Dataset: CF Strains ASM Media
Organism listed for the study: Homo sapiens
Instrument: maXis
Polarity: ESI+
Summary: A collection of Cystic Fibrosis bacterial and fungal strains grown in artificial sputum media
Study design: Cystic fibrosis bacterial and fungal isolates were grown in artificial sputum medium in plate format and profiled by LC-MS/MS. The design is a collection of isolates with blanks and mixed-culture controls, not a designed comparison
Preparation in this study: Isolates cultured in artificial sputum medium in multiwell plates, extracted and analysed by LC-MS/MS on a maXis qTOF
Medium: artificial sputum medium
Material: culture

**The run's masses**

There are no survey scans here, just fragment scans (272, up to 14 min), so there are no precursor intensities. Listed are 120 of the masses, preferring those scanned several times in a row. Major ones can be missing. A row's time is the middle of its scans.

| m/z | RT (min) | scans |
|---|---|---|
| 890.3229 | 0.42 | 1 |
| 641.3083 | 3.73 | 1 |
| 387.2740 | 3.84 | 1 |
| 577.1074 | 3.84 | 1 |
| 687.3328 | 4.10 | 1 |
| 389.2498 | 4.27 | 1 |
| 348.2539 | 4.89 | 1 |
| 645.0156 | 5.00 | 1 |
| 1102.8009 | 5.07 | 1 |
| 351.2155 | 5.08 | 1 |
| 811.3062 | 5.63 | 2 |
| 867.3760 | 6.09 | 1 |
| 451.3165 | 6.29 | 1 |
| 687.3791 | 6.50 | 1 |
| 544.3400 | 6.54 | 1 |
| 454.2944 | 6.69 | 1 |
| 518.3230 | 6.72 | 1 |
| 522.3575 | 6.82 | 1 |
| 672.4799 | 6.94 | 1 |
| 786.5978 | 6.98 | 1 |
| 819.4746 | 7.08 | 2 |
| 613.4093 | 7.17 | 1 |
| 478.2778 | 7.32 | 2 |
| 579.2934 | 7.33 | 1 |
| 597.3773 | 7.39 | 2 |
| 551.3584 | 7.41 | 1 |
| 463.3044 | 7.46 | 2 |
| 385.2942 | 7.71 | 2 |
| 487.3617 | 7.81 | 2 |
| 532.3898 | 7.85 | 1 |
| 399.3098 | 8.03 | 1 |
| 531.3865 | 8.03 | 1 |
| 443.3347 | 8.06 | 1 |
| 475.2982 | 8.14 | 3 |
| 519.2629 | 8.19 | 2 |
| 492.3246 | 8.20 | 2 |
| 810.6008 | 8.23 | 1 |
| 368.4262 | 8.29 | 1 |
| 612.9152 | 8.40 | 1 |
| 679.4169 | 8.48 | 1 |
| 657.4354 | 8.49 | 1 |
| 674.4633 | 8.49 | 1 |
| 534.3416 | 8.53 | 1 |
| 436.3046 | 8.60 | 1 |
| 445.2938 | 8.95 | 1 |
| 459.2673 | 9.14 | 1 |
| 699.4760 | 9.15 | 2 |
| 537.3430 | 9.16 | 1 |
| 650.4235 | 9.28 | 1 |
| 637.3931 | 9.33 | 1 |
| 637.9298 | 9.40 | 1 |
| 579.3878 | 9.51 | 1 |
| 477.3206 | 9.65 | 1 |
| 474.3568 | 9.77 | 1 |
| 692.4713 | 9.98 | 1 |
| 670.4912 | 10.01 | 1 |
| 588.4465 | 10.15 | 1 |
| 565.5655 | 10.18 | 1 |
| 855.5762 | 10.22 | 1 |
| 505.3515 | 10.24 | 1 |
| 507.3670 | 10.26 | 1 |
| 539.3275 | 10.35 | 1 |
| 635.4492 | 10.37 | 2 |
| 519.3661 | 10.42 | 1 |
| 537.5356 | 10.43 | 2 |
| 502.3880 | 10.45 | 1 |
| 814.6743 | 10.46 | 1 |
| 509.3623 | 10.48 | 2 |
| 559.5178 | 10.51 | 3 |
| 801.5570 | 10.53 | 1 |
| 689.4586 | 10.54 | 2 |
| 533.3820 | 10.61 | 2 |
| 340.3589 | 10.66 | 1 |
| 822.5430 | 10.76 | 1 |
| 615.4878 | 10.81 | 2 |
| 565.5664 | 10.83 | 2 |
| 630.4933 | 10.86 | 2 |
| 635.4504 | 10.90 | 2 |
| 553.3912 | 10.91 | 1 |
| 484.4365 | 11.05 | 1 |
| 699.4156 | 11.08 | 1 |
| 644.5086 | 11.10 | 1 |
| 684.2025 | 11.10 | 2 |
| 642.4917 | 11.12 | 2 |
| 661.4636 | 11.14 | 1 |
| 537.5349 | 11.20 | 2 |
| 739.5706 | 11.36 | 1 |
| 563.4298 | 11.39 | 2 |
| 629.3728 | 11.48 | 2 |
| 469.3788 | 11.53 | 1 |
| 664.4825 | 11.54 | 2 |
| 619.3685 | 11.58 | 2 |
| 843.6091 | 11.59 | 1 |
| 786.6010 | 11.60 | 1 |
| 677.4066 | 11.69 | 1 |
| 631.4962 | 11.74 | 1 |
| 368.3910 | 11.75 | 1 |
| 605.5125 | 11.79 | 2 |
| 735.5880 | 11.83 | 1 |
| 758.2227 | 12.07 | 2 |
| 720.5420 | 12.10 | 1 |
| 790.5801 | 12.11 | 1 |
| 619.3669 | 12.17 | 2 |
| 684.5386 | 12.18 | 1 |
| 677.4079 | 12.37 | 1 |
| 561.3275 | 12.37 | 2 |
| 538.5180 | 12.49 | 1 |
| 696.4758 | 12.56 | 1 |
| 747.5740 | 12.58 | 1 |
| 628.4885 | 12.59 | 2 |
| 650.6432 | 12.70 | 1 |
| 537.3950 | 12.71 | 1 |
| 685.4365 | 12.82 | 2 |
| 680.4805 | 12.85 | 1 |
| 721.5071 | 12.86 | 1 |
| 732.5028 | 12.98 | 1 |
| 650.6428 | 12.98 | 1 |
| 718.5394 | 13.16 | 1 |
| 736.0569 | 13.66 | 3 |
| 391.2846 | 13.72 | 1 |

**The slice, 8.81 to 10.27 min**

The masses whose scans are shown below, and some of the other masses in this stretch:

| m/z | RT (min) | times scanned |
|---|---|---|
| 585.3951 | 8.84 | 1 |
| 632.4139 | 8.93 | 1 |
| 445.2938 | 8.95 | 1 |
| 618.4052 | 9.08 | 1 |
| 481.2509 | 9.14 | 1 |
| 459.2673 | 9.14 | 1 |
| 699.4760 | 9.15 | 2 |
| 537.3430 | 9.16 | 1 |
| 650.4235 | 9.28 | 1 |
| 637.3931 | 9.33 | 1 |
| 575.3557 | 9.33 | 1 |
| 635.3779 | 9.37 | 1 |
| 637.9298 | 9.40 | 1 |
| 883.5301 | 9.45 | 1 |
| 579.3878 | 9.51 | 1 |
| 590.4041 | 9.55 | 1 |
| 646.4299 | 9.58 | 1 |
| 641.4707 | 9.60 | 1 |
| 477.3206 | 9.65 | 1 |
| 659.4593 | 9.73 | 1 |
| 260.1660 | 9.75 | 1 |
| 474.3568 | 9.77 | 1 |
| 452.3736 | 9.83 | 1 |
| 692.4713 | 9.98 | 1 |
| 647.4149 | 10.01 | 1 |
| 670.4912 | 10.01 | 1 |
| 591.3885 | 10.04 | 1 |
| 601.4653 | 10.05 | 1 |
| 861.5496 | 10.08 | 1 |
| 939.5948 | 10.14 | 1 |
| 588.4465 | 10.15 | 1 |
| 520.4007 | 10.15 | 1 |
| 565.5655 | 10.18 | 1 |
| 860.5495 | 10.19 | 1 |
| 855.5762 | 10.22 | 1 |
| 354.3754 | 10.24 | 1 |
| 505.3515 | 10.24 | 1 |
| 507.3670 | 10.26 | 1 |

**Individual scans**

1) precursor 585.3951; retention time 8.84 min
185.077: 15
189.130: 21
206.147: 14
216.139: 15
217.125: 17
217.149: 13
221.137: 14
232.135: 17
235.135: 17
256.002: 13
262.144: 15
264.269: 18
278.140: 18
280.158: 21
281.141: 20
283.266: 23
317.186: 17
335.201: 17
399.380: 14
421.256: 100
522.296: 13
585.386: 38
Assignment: Not annotated.

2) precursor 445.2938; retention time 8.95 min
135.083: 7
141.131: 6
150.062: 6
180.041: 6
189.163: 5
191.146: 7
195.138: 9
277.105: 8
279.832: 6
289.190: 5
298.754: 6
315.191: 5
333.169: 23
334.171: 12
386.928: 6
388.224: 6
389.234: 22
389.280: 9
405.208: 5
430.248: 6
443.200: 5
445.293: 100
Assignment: Tentative composition C25H42NaO5+. Another ion of the same compound would help confirm this.

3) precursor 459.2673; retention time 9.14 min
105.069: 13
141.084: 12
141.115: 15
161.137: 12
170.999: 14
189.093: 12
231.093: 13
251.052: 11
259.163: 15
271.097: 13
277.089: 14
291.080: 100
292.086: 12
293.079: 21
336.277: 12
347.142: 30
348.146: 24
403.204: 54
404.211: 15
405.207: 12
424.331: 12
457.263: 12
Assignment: Neutral losses: C4H8 to 403.204.

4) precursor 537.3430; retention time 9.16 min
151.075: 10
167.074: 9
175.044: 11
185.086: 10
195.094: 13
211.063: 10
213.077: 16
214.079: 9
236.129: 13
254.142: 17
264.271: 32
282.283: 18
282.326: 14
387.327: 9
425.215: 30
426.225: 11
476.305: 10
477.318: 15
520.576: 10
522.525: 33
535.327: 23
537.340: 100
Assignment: Tentative composition C28H50NaO8+. This spectrum alone may not be enough to confirm it.

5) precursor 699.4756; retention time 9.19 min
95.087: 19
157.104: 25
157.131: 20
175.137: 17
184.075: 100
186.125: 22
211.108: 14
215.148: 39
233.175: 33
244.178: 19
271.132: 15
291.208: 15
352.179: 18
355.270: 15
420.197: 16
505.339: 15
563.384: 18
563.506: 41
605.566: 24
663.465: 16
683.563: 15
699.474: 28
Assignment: Tentative composition C37H68N2O8P+.
Peak assignments: 184.075 C12H10NO+; 233.175 C12H25O4+; 355.270 C16H40N2O4P+; 505.339 C25H50N2O6P+ (C12H18O2 lost); 699.474 C37H68N2O8P+ (precursor)

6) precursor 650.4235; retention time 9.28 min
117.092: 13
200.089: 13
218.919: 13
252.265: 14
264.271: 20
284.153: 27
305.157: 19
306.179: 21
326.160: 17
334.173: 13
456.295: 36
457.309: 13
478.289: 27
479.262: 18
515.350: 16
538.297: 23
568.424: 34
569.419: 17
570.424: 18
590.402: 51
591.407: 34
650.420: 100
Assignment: Neutral losses: C2H4O2 to 590.402. Small ions: 117.092 C6H13O2+.

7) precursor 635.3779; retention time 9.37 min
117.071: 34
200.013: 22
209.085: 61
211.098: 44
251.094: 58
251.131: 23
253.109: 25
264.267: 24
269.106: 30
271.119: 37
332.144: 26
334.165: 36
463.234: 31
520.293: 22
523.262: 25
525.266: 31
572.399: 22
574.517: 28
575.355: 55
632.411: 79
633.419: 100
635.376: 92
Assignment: Neutral losses: C2H4O2 to 575.355. Small ions: 117.071 C9H9+.

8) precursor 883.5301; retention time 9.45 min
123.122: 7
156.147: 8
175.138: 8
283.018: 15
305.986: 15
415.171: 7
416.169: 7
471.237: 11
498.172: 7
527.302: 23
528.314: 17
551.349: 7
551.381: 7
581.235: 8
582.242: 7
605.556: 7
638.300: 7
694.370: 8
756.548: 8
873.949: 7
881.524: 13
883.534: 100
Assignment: Tentatively the lipid PI 36:3 (C45H81O13P, [M+Na]+). Confidence 0.58.
Peak assignments: 283.018 C6H13NaO9P+; 605.556 C39H73O4+; 883.534 C45H81NaO13P+ (precursor)

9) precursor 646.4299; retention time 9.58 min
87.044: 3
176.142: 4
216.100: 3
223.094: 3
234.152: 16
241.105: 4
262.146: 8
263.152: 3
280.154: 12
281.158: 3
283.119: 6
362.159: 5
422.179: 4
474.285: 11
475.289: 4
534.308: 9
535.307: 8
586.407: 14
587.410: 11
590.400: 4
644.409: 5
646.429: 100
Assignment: Neutral losses: C2H4O2 to 586.407. Small ions: 87.044 C4H7O2+.

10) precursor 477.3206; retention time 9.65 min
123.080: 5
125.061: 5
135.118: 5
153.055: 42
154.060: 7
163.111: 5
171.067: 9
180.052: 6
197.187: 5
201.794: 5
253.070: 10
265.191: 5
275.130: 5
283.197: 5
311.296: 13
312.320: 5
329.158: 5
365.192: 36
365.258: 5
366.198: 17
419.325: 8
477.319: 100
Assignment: Small ions: 135.118 C10H15+, 125.061 C7H9O2+.

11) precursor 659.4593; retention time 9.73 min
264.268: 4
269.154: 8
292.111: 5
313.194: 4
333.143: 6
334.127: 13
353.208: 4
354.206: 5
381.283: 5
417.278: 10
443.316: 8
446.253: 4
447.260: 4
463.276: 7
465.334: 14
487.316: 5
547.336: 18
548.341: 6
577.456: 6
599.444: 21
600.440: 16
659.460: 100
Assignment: Ion C36H64N2NaO7+, likely [M+Na]+ of C36H64N2O7; structure open. A better scan would help confirm this. Confidence 0.84.
Peak assignments: 269.154 C18H21O2+; 381.283 C19H41O7+; 417.278 C24H37N2O4+; 446.253 C23H37NNaO6+; 463.276 C23H40N2NaO6+ (C13H24O lost); 487.316 C26H44N2NaO5+ (C10H20O2 lost); 547.336 C28H48N2NaO7+ (C8H16 lost); 659.460 C36H64N2NaO7+ (precursor)

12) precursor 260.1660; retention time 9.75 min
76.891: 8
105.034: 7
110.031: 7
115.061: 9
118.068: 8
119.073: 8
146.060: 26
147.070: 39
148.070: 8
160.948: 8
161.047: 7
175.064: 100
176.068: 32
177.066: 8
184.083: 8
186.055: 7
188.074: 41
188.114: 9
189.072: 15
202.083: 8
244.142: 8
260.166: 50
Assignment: [M+H]+ of C16H21NO2; a weak lead is 2-heptyl-3-hydroxy-4(1H)-Quinolone, CCCCCCCc1nc2ccccc2c(O)c1O or something close to it.

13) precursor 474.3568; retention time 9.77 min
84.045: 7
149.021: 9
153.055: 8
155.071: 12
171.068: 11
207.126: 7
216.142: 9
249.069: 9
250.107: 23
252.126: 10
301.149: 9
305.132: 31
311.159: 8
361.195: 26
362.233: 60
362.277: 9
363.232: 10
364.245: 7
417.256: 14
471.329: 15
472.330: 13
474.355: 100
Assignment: Tentative composition C29H48NO4+.

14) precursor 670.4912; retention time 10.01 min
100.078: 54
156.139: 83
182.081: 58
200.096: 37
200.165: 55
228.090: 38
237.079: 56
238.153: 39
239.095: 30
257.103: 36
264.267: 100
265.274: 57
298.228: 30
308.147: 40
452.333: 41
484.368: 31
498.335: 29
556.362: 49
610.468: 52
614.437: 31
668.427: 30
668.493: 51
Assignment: Neutral losses: C2H4O2 to 610.468. Small ions: 156.139 C9H18NO+.

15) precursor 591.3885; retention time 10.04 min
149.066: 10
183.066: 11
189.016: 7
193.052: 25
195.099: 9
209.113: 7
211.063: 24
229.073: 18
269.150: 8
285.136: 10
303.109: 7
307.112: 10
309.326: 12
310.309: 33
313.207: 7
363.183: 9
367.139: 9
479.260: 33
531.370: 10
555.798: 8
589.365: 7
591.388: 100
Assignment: Neutral losses: C2H4O2 to 531.370.

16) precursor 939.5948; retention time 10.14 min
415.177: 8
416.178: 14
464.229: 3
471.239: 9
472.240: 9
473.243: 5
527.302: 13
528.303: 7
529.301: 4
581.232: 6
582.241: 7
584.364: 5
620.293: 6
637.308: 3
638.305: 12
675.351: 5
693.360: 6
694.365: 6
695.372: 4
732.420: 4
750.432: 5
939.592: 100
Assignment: Tentatively CC(C)(C)c1cc(CCC(=O)OCC(CO)(COC(=O)CCc2cc(C(C)(C)C)c(O)c(C(C)(C)C)c2)COC(=O)CCc2cc(C(C)(C)C)c(O)c(C(C)(C)C)c2)cc(C(C)(C)C)c1O (C56H84O10, [M+Na]+). Another ion of the same compound would help confirm this. Confidence 0.64.
Peak assignments: 415.177 C23H27O7+; 473.243 C32H34NaO2+; 581.232 C30H38NaO10+; 637.308 C38H46NaO7+; 695.372 C38H56NaO10+; 939.592 C56H84NaO10+ (precursor)

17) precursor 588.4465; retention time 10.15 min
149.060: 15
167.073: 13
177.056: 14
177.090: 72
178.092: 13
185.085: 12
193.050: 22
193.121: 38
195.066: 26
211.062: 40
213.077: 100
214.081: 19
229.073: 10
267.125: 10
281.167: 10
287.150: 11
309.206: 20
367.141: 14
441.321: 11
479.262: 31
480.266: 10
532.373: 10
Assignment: Tentative composition C32H62NO8+. Another ion of the same compound would help confirm this. Confidence 0.53.
Peak assignments: 149.060 C9H9O2+; 177.056 C10H9O3+; 177.090 C11H13O2+; 193.050 C10H9O4+; 193.121 C12H17O2+; 195.066 C10H11O4+; 213.077 C10H13O5+; 287.150 C14H23O6+; 309.206 C18H29O4+; 441.321 C25H45O6+ (C7H17NO2 lost)

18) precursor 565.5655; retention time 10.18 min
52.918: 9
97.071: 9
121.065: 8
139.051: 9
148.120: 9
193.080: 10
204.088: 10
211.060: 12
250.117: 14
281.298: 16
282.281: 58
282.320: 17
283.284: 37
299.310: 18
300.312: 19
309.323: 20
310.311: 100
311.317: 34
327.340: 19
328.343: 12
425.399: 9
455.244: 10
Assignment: [M+H]+ of C36H72N2O2; a weak lead is N-[2-(hexadecanoylamino)ethyl]octadecanamide, CCCCCCCCCCCCCCCCCC(=O)NCCNC(=O)CCCCCCCCCCCCCCC or something close to it. A better scan would help confirm this. Confidence 0.69.
Peak assignments: 121.065 C8H9O+; 282.281 C18H36NO+; 310.311 C20H40NO+; 327.340 C20H43N2O+

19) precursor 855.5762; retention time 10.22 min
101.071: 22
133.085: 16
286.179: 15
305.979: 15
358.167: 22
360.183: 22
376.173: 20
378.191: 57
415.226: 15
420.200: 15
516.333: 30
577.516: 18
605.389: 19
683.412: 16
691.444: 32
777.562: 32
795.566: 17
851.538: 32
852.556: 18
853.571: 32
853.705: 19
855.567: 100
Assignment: Small ions: 101.071 C4H9N2O+.

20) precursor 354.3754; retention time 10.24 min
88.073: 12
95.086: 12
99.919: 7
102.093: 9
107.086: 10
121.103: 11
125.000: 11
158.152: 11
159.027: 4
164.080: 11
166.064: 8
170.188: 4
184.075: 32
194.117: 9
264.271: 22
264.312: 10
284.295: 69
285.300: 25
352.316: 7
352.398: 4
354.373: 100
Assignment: Small ions: 107.086 C8H11+, 95.086 C7H11+.

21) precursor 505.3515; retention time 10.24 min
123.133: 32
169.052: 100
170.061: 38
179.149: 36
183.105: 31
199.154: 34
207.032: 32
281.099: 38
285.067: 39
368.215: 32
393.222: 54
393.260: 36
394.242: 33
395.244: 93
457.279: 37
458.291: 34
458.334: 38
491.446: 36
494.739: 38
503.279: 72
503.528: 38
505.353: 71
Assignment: Tentative composition C30H49O6+. A better scan would help confirm this. Some main peaks are unassigned, so the spectrum may be mixed.

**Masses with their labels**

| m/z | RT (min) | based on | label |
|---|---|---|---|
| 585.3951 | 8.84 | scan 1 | unlabelled |
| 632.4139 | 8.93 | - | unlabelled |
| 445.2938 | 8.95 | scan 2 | tentatively C25H42NaO5+ |
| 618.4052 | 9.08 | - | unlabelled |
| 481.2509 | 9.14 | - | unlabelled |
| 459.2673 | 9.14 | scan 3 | unlabelled |
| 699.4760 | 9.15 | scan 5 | tentatively C37H68N2O8P+ |
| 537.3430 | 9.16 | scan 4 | tentatively C28H50NaO8+ |
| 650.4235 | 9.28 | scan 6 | unlabelled |
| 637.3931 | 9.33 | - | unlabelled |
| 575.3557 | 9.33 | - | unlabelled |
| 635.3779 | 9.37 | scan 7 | unlabelled |
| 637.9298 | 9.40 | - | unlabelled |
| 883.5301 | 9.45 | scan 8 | tentatively PI 36:3, C45H81O13P [M+Na]+ |
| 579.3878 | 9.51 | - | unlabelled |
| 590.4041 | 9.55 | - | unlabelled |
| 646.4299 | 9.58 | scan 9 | unlabelled |
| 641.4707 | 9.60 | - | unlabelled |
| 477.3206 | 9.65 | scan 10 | unlabelled |
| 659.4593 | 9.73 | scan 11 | probably C36H64N2O7 [M+Na]+ |
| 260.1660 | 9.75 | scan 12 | tentatively 2-heptyl-3-hydroxy-4(1H)-Quinolone or an isomer, C16H21NO2 [M+H]+ |
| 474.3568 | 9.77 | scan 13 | tentatively C29H48NO4+ |
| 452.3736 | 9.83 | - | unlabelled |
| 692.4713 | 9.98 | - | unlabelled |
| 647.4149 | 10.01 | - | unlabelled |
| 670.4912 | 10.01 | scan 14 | unlabelled |
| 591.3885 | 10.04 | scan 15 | unlabelled |
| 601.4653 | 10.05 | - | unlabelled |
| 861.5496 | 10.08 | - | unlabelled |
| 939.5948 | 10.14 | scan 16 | tentatively CC(C)(C)c1cc(CCC(=O)OCC(CO)(COC(=O)CCc2cc(C(C)(C)C)c(O)c(C(C)(C)C)c2)COC(=O)CCc2cc(C(C)(C)C)c(O)c(C(C)(C)C)c2)cc(C(C)(C)C)c1O, C56H84O10 [M+Na]+, usually a lab contaminant |
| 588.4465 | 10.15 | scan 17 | tentatively C32H62NO8+ |
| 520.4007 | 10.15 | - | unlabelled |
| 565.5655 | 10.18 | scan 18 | tentatively N-[2-(hexadecanoylamino)ethyl]octadecanamide or an isomer, C36H72N2O2 [M+H]+, usually a lab contaminant |
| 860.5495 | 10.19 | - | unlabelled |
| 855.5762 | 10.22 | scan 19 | unlabelled |
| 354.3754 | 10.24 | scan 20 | unlabelled |
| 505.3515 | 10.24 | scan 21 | tentatively C30H49O6+ (the spectrum may be mixed) |
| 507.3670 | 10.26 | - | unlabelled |